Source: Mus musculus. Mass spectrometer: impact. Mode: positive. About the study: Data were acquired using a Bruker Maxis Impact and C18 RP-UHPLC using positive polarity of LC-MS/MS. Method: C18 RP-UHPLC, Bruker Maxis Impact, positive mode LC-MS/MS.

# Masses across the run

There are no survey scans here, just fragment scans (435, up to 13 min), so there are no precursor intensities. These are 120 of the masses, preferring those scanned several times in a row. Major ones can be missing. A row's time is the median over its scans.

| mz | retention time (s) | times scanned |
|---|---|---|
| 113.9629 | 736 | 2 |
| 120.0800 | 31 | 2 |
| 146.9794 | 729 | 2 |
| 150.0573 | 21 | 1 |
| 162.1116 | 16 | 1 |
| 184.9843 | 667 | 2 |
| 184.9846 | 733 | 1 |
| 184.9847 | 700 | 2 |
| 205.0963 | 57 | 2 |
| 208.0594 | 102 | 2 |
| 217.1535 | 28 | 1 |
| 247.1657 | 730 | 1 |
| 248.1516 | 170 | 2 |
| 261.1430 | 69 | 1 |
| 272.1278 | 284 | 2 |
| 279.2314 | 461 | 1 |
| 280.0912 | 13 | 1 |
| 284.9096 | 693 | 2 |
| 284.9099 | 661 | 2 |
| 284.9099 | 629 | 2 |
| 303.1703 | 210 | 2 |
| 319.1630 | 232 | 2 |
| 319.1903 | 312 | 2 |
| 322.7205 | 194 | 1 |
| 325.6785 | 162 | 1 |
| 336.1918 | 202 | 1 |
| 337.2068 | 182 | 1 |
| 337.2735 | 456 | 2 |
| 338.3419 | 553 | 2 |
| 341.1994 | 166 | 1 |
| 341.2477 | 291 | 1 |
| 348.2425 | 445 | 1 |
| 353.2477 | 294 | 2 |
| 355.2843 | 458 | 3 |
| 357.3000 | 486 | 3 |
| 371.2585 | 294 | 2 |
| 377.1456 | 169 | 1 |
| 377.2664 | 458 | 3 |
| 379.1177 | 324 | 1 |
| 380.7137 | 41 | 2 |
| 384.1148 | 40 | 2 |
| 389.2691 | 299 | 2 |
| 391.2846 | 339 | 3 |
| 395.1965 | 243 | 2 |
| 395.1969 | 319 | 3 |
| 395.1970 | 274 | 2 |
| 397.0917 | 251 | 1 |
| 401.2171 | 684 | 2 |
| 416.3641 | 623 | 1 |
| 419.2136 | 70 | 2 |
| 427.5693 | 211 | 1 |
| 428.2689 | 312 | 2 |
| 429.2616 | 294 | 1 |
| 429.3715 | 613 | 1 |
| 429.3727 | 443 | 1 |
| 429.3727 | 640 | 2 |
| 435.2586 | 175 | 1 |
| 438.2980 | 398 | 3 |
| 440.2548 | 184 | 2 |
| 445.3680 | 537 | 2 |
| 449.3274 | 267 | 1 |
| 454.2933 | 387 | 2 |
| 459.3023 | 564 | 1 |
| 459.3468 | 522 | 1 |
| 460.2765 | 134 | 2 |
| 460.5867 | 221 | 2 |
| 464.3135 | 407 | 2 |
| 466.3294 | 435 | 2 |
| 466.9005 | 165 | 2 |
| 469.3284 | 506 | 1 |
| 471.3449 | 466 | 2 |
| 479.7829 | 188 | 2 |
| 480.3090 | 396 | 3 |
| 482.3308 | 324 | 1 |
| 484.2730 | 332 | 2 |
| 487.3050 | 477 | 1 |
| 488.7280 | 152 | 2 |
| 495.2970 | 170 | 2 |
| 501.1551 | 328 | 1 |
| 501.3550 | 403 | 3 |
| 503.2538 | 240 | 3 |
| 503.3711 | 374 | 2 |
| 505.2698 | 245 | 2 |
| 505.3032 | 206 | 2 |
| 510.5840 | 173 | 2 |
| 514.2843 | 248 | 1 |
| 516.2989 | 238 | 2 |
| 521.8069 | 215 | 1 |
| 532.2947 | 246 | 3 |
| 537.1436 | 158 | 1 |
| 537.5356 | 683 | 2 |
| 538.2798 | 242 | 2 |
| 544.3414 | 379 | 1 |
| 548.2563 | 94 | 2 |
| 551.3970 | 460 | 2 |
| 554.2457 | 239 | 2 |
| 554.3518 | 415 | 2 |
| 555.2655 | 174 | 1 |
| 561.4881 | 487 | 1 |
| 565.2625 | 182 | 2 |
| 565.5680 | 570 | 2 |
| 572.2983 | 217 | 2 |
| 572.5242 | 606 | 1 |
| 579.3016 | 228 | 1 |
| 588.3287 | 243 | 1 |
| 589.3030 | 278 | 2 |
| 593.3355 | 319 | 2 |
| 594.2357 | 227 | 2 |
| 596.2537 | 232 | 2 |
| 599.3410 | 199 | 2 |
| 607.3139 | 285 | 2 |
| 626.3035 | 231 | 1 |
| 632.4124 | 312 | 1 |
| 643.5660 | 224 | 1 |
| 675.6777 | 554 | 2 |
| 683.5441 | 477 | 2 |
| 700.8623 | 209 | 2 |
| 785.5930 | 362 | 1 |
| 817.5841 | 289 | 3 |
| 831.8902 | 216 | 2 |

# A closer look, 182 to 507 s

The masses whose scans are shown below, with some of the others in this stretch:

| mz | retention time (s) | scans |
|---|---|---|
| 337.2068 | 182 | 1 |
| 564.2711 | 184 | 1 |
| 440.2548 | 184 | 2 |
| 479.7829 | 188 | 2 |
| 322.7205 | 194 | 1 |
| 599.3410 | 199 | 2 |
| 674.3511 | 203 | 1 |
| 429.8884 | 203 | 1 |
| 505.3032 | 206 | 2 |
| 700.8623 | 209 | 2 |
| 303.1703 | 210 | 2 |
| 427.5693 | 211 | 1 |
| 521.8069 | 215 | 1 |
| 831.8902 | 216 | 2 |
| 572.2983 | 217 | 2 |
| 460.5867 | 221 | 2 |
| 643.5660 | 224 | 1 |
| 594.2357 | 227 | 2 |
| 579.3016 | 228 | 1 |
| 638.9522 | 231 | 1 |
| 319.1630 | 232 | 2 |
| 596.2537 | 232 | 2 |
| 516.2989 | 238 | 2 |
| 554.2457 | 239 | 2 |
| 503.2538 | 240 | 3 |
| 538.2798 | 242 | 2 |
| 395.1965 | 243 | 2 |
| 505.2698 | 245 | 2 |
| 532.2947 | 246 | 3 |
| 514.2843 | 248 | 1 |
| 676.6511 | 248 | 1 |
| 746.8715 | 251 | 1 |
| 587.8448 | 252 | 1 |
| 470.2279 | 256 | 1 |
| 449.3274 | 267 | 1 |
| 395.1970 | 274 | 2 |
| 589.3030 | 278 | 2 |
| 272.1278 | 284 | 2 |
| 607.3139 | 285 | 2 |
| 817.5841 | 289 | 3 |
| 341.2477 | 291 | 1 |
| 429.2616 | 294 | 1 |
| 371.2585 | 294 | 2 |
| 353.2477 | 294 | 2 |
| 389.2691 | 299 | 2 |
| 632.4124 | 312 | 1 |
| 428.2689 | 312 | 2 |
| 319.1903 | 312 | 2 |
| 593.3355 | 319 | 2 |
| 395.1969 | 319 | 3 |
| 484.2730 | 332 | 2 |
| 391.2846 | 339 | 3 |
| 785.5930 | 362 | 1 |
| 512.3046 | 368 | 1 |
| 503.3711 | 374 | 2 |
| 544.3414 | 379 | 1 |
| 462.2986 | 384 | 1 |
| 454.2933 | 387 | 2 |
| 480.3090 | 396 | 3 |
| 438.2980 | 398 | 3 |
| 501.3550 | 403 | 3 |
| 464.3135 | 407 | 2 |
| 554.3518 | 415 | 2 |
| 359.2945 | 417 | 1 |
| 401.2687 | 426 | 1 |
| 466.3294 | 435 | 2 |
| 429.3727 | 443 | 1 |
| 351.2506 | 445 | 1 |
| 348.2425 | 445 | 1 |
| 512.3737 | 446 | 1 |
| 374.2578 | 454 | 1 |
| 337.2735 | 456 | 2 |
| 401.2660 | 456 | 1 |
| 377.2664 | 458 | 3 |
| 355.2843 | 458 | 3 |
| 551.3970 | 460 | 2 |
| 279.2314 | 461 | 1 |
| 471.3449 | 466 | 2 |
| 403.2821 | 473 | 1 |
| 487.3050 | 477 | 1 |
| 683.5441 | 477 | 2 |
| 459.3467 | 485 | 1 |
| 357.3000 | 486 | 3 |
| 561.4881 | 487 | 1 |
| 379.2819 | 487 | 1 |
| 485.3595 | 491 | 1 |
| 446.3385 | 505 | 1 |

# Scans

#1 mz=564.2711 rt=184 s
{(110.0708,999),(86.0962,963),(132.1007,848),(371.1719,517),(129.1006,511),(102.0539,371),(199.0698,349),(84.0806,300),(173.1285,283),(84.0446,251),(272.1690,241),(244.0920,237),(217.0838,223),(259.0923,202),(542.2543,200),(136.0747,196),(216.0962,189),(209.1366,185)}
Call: Low-mass fragments fit 102.0539 C4H8NO2+, 86.0962 C5H12N+, 84.0806 C5H10N+, 84.0446 C4H6NO+. Possible markers: 86.0962 (leucine or isoleucine immonium), 84.0806 (lysine or pipecolate immonium), 84.0446 (glutamate or glutamine fragment).

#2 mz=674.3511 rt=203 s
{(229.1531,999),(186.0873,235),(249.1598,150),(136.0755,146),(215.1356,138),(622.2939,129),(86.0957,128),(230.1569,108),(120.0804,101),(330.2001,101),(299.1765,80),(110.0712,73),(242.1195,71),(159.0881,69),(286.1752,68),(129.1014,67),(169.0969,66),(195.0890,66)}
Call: Low-mass fragments fit 136.0755 C8H10NO+, 120.0804 C8H10N+, 86.0957 C5H12N+.

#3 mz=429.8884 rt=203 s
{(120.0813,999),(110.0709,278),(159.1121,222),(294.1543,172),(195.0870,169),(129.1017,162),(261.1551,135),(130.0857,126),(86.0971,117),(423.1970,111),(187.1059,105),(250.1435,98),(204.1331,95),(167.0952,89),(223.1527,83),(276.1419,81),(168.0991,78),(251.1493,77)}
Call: Low-mass fragments fit 120.0813 C8H10N+, 86.0971 C5H12N+. Possible markers: 120.0813 (phenylalanine immonium).

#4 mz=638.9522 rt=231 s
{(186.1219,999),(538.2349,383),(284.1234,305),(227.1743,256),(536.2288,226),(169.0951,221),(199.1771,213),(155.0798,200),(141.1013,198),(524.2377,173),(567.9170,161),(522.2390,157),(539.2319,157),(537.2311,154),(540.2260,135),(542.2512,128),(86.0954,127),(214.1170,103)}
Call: Low-mass fragments fit 86.0954 C5H12N+.

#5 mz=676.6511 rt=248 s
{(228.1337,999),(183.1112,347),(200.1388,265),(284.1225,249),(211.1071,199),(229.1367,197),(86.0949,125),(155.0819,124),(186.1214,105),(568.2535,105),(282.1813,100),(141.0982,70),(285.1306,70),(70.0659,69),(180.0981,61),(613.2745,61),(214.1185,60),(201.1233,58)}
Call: Low-mass fragments fit 86.0949 C5H12N+, 70.0659 C4H8N+.

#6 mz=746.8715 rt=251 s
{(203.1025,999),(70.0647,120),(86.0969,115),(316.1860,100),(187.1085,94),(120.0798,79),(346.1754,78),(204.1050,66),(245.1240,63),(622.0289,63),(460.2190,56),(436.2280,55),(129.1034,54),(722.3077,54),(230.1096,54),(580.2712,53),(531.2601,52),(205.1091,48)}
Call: Low-mass fragments fit 120.0798 C8H10N+, 86.0969 C5H12N+, 70.0647 C4H8N+.

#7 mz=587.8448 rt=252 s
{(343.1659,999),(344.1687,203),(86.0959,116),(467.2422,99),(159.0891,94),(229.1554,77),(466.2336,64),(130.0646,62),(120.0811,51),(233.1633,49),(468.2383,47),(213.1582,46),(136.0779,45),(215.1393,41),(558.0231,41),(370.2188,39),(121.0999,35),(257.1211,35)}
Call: Low-mass fragments fit 130.0646 C9H8N+, 120.0811 C8H10N+, 86.0959 C5H12N+.

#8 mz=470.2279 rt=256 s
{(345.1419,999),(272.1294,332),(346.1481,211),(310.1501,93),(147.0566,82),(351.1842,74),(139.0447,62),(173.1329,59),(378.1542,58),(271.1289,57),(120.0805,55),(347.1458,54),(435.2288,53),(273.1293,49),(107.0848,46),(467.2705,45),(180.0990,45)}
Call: Low-mass fragments fit 173.1329 C13H17+, 120.0805 C8H10N+.

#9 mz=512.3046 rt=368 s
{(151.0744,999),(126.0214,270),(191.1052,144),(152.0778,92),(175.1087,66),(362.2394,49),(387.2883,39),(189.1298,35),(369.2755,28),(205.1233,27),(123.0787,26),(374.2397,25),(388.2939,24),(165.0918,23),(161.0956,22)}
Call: Ion C27H46NO6S+, likely [M+H]+ of C27H45NO6S; structure open.
Ranked candidates for C27H45NO6S [M+H]+:
  Cc1c(O)cc2c(c1C)OC(C)(CCCC(C)CCCC(C)CCC(=O)NCCS(=O)(=O)O)CC2 (in silico): 0.17
  other: 0.83
Annotated peaks:
  191.1052 = C12H15O2+
  151.0744 = C9H11O2+
  126.0214 = C2H8NO3S+

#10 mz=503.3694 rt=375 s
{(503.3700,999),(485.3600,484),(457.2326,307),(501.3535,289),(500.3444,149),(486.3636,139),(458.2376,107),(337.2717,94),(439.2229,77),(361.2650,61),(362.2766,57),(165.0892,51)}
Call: Best ion formula, uncertain: C31H51O5+. This scan alone may not settle the call.

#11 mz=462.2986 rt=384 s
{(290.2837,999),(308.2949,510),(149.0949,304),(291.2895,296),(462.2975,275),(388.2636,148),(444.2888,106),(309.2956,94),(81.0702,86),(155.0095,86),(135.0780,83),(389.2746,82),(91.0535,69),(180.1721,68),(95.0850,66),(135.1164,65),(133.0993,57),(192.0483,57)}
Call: Probably LPE O-18:3, C23H44NO6P, as [M+H]+.
Annotated peaks:
  462.2975 = C23H45NO6P+ (precursor)
  308.2949 = C20H38NO+
  290.2837 = C20H36N+
  155.0095 = C3H8O5P+
  149.0949 = C10H13O+
  135.1164 = C10H15+
  95.0850 = C7H11+
  91.0535 = C7H7+
  81.0702 = C6H9+

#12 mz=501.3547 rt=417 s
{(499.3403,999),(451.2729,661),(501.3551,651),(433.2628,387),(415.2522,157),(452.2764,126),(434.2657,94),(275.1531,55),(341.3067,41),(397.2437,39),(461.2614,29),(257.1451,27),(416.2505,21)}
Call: Best ion formula, uncertain: C29H50NaO5+. Another ion of the same compound would help confirm this.

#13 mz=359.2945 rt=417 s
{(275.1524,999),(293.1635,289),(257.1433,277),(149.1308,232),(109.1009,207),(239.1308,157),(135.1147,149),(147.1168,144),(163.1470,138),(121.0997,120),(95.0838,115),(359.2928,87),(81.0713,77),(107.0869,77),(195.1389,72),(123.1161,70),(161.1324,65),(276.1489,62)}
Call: The ion is C24H39O2+. This scan alone may not settle the call. Some main peaks are unassigned, so the spectrum may be mixed.

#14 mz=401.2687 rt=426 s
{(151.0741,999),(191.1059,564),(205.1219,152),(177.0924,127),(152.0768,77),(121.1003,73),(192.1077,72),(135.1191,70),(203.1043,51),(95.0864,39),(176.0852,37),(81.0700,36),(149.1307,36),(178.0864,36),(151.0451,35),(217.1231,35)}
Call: [M+H]+ of C25H36O4; best candidate, uncertain: 11'-carboxy-gamma-tocotrienol, CC(=CCCC1(C)CCc2cc(O)c(C)c(C)c2O1)CCC=C(C)CCC(=O)O.
Ranked candidates for C25H36O4 [M+H]+:
  11'-carboxy-gamma-tocotrienol, CC(=CCCC1(C)CCc2cc(O)c(C)c(C)c2O1)CCC=C(C)CCC(=O)O: 0.54
  other: 0.46
Annotated peaks:
  205.1219 = C13H17O2+
  203.1043 = C13H15O2+
  191.1059 = C12H15O2+
  151.0741 = C9H11O2+
  121.1003 = C9H13+

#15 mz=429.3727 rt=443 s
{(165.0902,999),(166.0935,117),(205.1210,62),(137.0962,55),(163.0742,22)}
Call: Ion C29H49O2+, likely [M+H]+ of C29H48O2; structure open. Class: Prenol lipids.
Ranked candidates for C29H48O2 [M+H]+:
  Cc1c(C)c2c(c(C)c1O)CCC(C)(C=CCC(C)CCCC(C)CCCC(C)C)O2: 0.19
  Cc1c(C)c2c(c(C)c1O)CCC(C)(CCCC(C)CCCC(C)CCC1CC1C)O2: 0.05
  C=C(C)C(CCC(C)CCCC(C)C)CCC1(C)CCc2c(C)c(O)c(C)c(C)c2O1: 0.04
  CCCCCCCCCCCCCC=CCC1(C)CCc2c(C)c(O)c(C)c(C)c2O1: 0.03
  other: 0.69
Annotated peaks:
  205.1210 = C13H17O2+
  165.0902 = C10H13O2+
  137.0962 = C9H13O+

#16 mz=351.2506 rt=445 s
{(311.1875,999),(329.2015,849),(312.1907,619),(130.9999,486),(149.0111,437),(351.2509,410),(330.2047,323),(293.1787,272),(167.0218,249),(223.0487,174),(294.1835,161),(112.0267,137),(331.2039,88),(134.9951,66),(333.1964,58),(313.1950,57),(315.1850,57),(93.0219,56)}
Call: The ion is C19H36NaO4+. Another ion of the same compound would help confirm this. Some main peaks are unassigned, so the spectrum may be mixed.

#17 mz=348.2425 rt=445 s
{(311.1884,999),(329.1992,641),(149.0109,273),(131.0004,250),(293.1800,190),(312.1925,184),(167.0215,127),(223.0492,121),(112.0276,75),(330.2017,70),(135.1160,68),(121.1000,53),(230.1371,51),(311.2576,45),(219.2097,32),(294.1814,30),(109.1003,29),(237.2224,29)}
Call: Low-mass fragments fit 135.1160 C10H15+, 121.1000 C9H13+.

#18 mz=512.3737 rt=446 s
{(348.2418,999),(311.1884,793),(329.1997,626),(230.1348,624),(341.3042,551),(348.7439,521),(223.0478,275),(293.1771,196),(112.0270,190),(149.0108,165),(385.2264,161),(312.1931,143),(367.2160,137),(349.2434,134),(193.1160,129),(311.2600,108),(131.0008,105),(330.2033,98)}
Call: Unknown.

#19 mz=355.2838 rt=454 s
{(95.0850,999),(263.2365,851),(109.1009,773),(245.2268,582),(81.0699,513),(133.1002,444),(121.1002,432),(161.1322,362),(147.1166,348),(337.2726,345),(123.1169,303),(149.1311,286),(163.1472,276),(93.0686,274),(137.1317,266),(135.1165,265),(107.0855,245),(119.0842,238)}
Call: Ion C21H39O4+, likely [M+H]+ of C21H38O4; structure open.
Annotated peaks:
  337.2726 = C21H37O3+
  263.2365 = C18H31O+
  245.2268 = C18H29+
  163.1472 = C12H19+
  161.1322 = C12H17+
  149.1311 = C11H17+
  147.1166 = C11H15+
  137.1317 = C10H17+
  135.1165 = C10H15+
  133.1002 = C10H13+
  123.1169 = C9H15+
  121.1002 = C9H13+
  119.0842 = C9H11+
  109.1009 = C8H13+
  107.0855 = C8H11+
  95.0850 = C7H11+
  93.0686 = C7H9+
  81.0699 = C6H9+

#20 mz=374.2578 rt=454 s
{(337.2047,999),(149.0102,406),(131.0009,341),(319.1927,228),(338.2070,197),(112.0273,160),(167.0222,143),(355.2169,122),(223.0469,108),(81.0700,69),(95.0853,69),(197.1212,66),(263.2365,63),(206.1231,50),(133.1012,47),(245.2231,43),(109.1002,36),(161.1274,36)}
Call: Low-mass fragments fit 95.0853 C7H11+, 81.0700 C6H9+.

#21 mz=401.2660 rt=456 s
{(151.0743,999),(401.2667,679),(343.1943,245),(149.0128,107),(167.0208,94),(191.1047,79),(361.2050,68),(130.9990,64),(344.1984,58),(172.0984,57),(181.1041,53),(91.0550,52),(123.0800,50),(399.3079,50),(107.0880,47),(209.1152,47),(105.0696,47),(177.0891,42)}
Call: A weak lead: MG 20:4, C23H38O4, [M+Na]+. Another ion of the same compound would help confirm this.
Annotated peaks:
  401.2667 = C23H38NaO4+ (precursor)
  177.0891 = C11H13O2+
  151.0743 = C9H11O2+
  123.0800 = C8H11O+
  105.0696 = C8H9+

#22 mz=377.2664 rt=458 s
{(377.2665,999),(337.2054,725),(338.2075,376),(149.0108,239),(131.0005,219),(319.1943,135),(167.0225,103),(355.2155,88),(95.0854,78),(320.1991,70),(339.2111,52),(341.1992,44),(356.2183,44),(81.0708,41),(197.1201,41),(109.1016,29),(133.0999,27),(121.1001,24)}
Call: Elutes with scan 19, and together they fit one molecule, C21H38O4, as [M+H]+ there and [M+Na]+ here. So this ion is probably C21H38NaO4+.

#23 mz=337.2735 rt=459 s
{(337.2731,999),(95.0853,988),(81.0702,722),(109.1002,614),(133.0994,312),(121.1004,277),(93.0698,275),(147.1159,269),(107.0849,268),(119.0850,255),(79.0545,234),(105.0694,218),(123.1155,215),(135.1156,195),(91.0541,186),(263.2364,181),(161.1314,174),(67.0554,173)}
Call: Comes out with scan 19, and together they fit one molecule, C21H38O4, as [M+H]+ there and [M+H-H2O]+ here. A weak lead: MG 18:2, C21H38O4, [M+H-H2O]+.
Annotated peaks:
  337.2731 = C21H37O3+ (precursor)
  263.2364 = C18H31O+
  161.1314 = C12H17+
  147.1159 = C11H15+
  135.1156 = C10H15+
  123.1155 = C9H15+
  121.1004 = C9H13+
  119.0850 = C9H11+
  109.1002 = C8H13+
  107.0849 = C8H11+
  105.0694 = C8H9+
  95.0853 = C7H11+
  93.0698 = C7H9+
  91.0541 = C7H7+
  81.0702 = C6H9+
  79.0545 = C6H7+

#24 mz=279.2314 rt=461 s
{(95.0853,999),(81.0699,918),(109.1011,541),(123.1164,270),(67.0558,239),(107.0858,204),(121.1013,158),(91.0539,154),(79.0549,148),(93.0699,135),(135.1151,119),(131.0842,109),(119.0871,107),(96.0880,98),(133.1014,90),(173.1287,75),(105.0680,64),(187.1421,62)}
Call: Probably FA 18:3, C18H30O2, as [M+H]+.
Annotated peaks:
  135.1151 = C10H15+
  133.1014 = C10H13+
  131.0842 = C10H11+
  123.1164 = C9H15+
  121.1013 = C9H13+
  109.1011 = C8H13+
  107.0858 = C8H11+
  95.0853 = C7H11+
  93.0699 = C7H9+
  91.0539 = C7H7+
  81.0699 = C6H9+
  79.0549 = C6H7+

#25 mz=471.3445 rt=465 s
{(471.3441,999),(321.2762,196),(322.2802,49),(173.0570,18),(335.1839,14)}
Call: Best ion formula, uncertain: C28H48NaO4+.
Ranked candidates for C28H48O4 [M+Na]+:
  Typhasterol, CC(C)C(C)C(O)C(O)C(C)C1CCC2C3CC(=O)C4CC(O)CCC4(C)C3CCC12C: 0.11
  other: 0.89
Annotated peaks:
  471.3441 = C28H48NaO4+ (precursor)
  173.0570 = C9H10NaO2+

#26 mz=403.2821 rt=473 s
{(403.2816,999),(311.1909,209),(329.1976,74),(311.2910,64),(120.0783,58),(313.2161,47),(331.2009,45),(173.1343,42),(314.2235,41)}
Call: Best ion formula, uncertain: C23H40NaO4+. Another ion of the same compound would help confirm this.

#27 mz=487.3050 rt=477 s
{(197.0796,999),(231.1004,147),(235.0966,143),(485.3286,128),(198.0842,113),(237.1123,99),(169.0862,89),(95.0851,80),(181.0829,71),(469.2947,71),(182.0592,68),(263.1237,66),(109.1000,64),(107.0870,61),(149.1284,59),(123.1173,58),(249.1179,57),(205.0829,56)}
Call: Best ion formula, uncertain: C29H43O6+.
Annotated peaks:
  469.2947 = C29H41O5+
  237.1123 = C13H17O4+
  235.0966 = C13H15O4+
  231.1004 = C14H15O3+
  197.0796 = C10H13O4+
  169.0862 = C9H13O3+
  123.1173 = C9H15+
  109.1000 = C8H13+
  95.0851 = C7H11+

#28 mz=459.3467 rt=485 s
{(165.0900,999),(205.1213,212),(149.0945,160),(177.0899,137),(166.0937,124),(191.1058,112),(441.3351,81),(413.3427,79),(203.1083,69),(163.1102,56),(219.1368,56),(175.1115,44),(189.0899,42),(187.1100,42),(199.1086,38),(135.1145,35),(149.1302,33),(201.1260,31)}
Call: Ion C29H47O4+, likely [M+H]+ of C29H46O4; structure open. Class: Prenol lipids.
Ranked candidates for C29H46O4 [M+H]+:
  CC(=CCCC(C)CCCC(C)CCCC1(C)CCc2c(C)c(O)c(C)c(C)c2O1)C(=O)O (in silico): 0.13
  Cc1c(C)c2c(c(C=O)c1O)CCC(C)(C(=O)CCC(C)CCCC(C)CCCC(C)C)O2: 0.10
  other: 0.77
Annotated peaks:
  441.3351 = C29H45O3+
  219.1368 = C14H19O2+
  205.1213 = C13H17O2+
  191.1058 = C12H15O2+
  189.0899 = C12H13O2+
  187.1100 = C13H15O+
  177.0899 = C11H13O2+
  175.1115 = C12H15O+
  165.0900 = C10H13O2+
  163.1102 = C11H15O+
  149.0945 = C10H13O+

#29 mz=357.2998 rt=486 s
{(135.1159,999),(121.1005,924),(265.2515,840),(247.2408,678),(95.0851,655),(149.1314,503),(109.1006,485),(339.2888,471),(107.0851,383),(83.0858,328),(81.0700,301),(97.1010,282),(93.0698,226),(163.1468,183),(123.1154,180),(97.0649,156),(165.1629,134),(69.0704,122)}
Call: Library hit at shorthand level: MG 18:1 | C21H40O4 | [M+H]+. The chain is known only by its carbons and double bonds.
Annotated peaks:
  339.2888 = C21H39O3+
  265.2515 = C18H33O+
  247.2408 = C18H31+
  165.1629 = C12H21+
  163.1468 = C12H19+
  149.1314 = C11H17+
  135.1159 = C10H15+
  123.1154 = C9H15+
  121.1005 = C9H13+
  109.1006 = C8H13+
  107.0851 = C8H11+
  97.1010 = C7H13+
  97.0649 = C6H9O+
  95.0851 = C7H11+
  93.0698 = C7H9+
  83.0858 = C6H11+
  81.0700 = C6H9+

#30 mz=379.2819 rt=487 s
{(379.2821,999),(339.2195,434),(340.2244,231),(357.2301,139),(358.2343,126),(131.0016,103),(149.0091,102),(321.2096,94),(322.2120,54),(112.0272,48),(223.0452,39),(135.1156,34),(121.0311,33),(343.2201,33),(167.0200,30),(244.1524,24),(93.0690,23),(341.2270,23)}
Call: Appears at about the same time as scan 29, and the two masses fit one molecule, C21H40O4, as [M+H]+ there and [M+Na]+ here. So this ion is probably C21H40NaO4+.

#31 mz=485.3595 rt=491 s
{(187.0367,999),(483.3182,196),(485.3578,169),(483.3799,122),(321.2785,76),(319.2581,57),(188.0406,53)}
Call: Best ion formula, uncertain: C29H50NaO4+. Another ion of the same compound would help confirm this.
Annotated peaks:
  485.3578 = C29H50NaO4+ (precursor)
  321.2785 = C21H37O2+
  319.2581 = C19H36NaO2+
  187.0367 = C9H8NaO3+

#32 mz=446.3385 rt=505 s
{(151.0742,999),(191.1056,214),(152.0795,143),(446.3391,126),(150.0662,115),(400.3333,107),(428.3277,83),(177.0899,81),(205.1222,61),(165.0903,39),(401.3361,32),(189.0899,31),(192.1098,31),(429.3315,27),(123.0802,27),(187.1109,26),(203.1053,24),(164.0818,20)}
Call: Ranked ion formulas (unconfirmed): C26H44N3O3+, score 0.88. Top candidate: [M+H]+ of C26H43N3O3. If C26H44N3O3+: fragments: 428.3277 C26H42N3O2+, 400.3333 C25H42N3O+, 205.1222 C13H17O2+, 191.1056 C12H15O2+, 177.0899 C11H13O2+, 151.0742 C9H11O2+, 150.0662 C7H8N3O+. Losses from the precursor: CH2O2 to 400.3333.

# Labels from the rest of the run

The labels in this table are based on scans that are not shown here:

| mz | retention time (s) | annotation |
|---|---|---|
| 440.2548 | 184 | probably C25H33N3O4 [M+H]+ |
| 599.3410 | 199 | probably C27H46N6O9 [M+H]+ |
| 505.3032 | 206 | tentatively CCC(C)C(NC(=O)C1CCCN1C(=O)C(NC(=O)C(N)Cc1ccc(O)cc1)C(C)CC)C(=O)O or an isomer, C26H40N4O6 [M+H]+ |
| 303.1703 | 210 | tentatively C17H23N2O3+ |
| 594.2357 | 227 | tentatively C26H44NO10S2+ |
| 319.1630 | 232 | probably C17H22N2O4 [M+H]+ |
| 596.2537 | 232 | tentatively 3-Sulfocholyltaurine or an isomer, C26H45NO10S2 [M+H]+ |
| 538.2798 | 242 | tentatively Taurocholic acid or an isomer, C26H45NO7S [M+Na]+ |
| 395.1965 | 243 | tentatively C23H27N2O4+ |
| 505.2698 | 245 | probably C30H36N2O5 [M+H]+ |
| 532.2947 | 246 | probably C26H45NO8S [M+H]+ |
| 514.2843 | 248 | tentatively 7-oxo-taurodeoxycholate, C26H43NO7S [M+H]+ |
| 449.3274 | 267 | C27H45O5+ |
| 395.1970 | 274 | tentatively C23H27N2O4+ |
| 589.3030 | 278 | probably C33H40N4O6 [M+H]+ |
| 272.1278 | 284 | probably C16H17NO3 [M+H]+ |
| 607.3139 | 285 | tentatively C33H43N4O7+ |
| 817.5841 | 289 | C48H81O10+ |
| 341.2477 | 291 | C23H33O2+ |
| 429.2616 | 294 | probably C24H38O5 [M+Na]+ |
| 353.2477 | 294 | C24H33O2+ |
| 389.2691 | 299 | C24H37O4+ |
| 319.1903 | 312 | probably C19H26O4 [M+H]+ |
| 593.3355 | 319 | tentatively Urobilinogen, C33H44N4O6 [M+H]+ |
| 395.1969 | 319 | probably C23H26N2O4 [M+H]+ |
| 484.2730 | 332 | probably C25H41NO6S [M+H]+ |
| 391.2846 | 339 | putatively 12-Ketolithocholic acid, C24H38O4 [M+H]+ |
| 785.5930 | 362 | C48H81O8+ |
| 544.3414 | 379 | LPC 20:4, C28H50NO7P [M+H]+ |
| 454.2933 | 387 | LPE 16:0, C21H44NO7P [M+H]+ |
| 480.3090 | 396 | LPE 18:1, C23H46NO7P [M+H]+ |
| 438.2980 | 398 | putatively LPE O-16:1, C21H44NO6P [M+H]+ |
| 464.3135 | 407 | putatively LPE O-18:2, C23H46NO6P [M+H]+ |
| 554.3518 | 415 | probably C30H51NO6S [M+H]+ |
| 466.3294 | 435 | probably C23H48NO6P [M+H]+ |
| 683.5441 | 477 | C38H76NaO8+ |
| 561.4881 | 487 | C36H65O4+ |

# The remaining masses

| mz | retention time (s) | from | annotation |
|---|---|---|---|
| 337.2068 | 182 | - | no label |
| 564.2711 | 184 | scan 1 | no label |
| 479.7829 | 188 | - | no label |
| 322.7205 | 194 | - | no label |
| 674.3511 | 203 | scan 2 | no label |
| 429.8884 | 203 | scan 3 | no label |
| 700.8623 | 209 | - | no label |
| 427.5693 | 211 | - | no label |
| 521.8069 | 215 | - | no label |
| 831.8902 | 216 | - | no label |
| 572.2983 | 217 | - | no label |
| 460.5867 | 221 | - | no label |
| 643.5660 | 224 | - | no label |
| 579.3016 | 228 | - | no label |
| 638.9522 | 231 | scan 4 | no label |
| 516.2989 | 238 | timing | probably [M+H]+ of the molecule that gives 538.2798 (tentatively Taurocholic acid or an isomer) |
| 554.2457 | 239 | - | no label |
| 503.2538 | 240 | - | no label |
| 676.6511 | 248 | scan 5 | no label |
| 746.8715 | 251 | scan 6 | no label |
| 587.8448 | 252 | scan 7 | no label |
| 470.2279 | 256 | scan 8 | no label |
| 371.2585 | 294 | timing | probably [M+H-2H2O]+ of the molecule that gives 429.2616 (C24H38O5) |
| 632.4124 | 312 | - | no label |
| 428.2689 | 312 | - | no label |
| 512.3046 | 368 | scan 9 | probably C27H45NO6S [M+H]+ |
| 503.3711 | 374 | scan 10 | tentatively C31H51O5+ |
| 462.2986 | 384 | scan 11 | likely LPE O-18:3, C23H44NO6P [M+H]+ |
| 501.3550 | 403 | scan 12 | tentatively C29H50NaO5+ |
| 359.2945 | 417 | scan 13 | probably C24H39O2+ (the spectrum may be mixed) |
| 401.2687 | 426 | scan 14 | tentatively 11'-carboxy-gamma-tocotrienol, C25H36O4 [M+H]+ |
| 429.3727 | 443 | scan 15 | probably C29H48O2 [M+H]+ |
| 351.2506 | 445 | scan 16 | probably C19H36NaO4+ (the spectrum may be mixed) |
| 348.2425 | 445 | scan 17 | no label |
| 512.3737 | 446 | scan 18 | no label |
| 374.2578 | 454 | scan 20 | no label |
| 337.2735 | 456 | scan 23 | tentatively MG 18:2, C21H38O4 [M+H-H2O]+ |
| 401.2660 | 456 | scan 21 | tentatively MG 20:4, C23H38O4 [M+Na]+ |
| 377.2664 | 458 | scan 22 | tentatively C21H38NaO4+ (the spectrum may be mixed) |
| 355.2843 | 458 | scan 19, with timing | probably [M+H]+ of the molecule that gives 337.2735 (tentatively MG 18:2) |
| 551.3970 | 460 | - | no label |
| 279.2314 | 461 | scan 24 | likely FA 18:3, C18H30O2 [M+H]+ |
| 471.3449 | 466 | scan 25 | tentatively C28H48NaO4+ |
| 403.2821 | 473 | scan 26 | tentatively C23H40NaO4+ |
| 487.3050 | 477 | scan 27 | tentatively C29H43O6+ |
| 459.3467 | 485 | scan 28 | probably C29H46O4 [M+H]+ |
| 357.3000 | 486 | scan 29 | putatively MG 18:1, C21H40O4 [M+H]+ |
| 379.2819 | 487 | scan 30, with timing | probably [M+Na]+ of the molecule that gives 357.3000 (putatively MG 18:1) |
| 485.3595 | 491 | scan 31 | tentatively C29H50NaO4+ |
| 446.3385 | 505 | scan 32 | no label |

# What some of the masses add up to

- At 242 s, 2 masses probably come from one molecule, tentatively Taurocholic acid or an isomer (C26H45NO7S): 538.2798 [M+Na]+ and 516.2989 [M+H]+.
- At 294 s, 2 masses probably come from one molecule, C24H38O5: 429.2616 [M+Na]+ and 371.2585 [M+H-2H2O]+.
- At 456 s, 2 masses probably come from one molecule, tentatively MG 18:2 (C21H38O4): 337.2735 [M+H-H2O]+ and 355.2843 [M+H]+.
- At 486 s, 2 masses probably come from one molecule, putatively MG 18:1 (C21H40O4): 357.3000 [M+H]+ and 379.2819 [M+Na]+.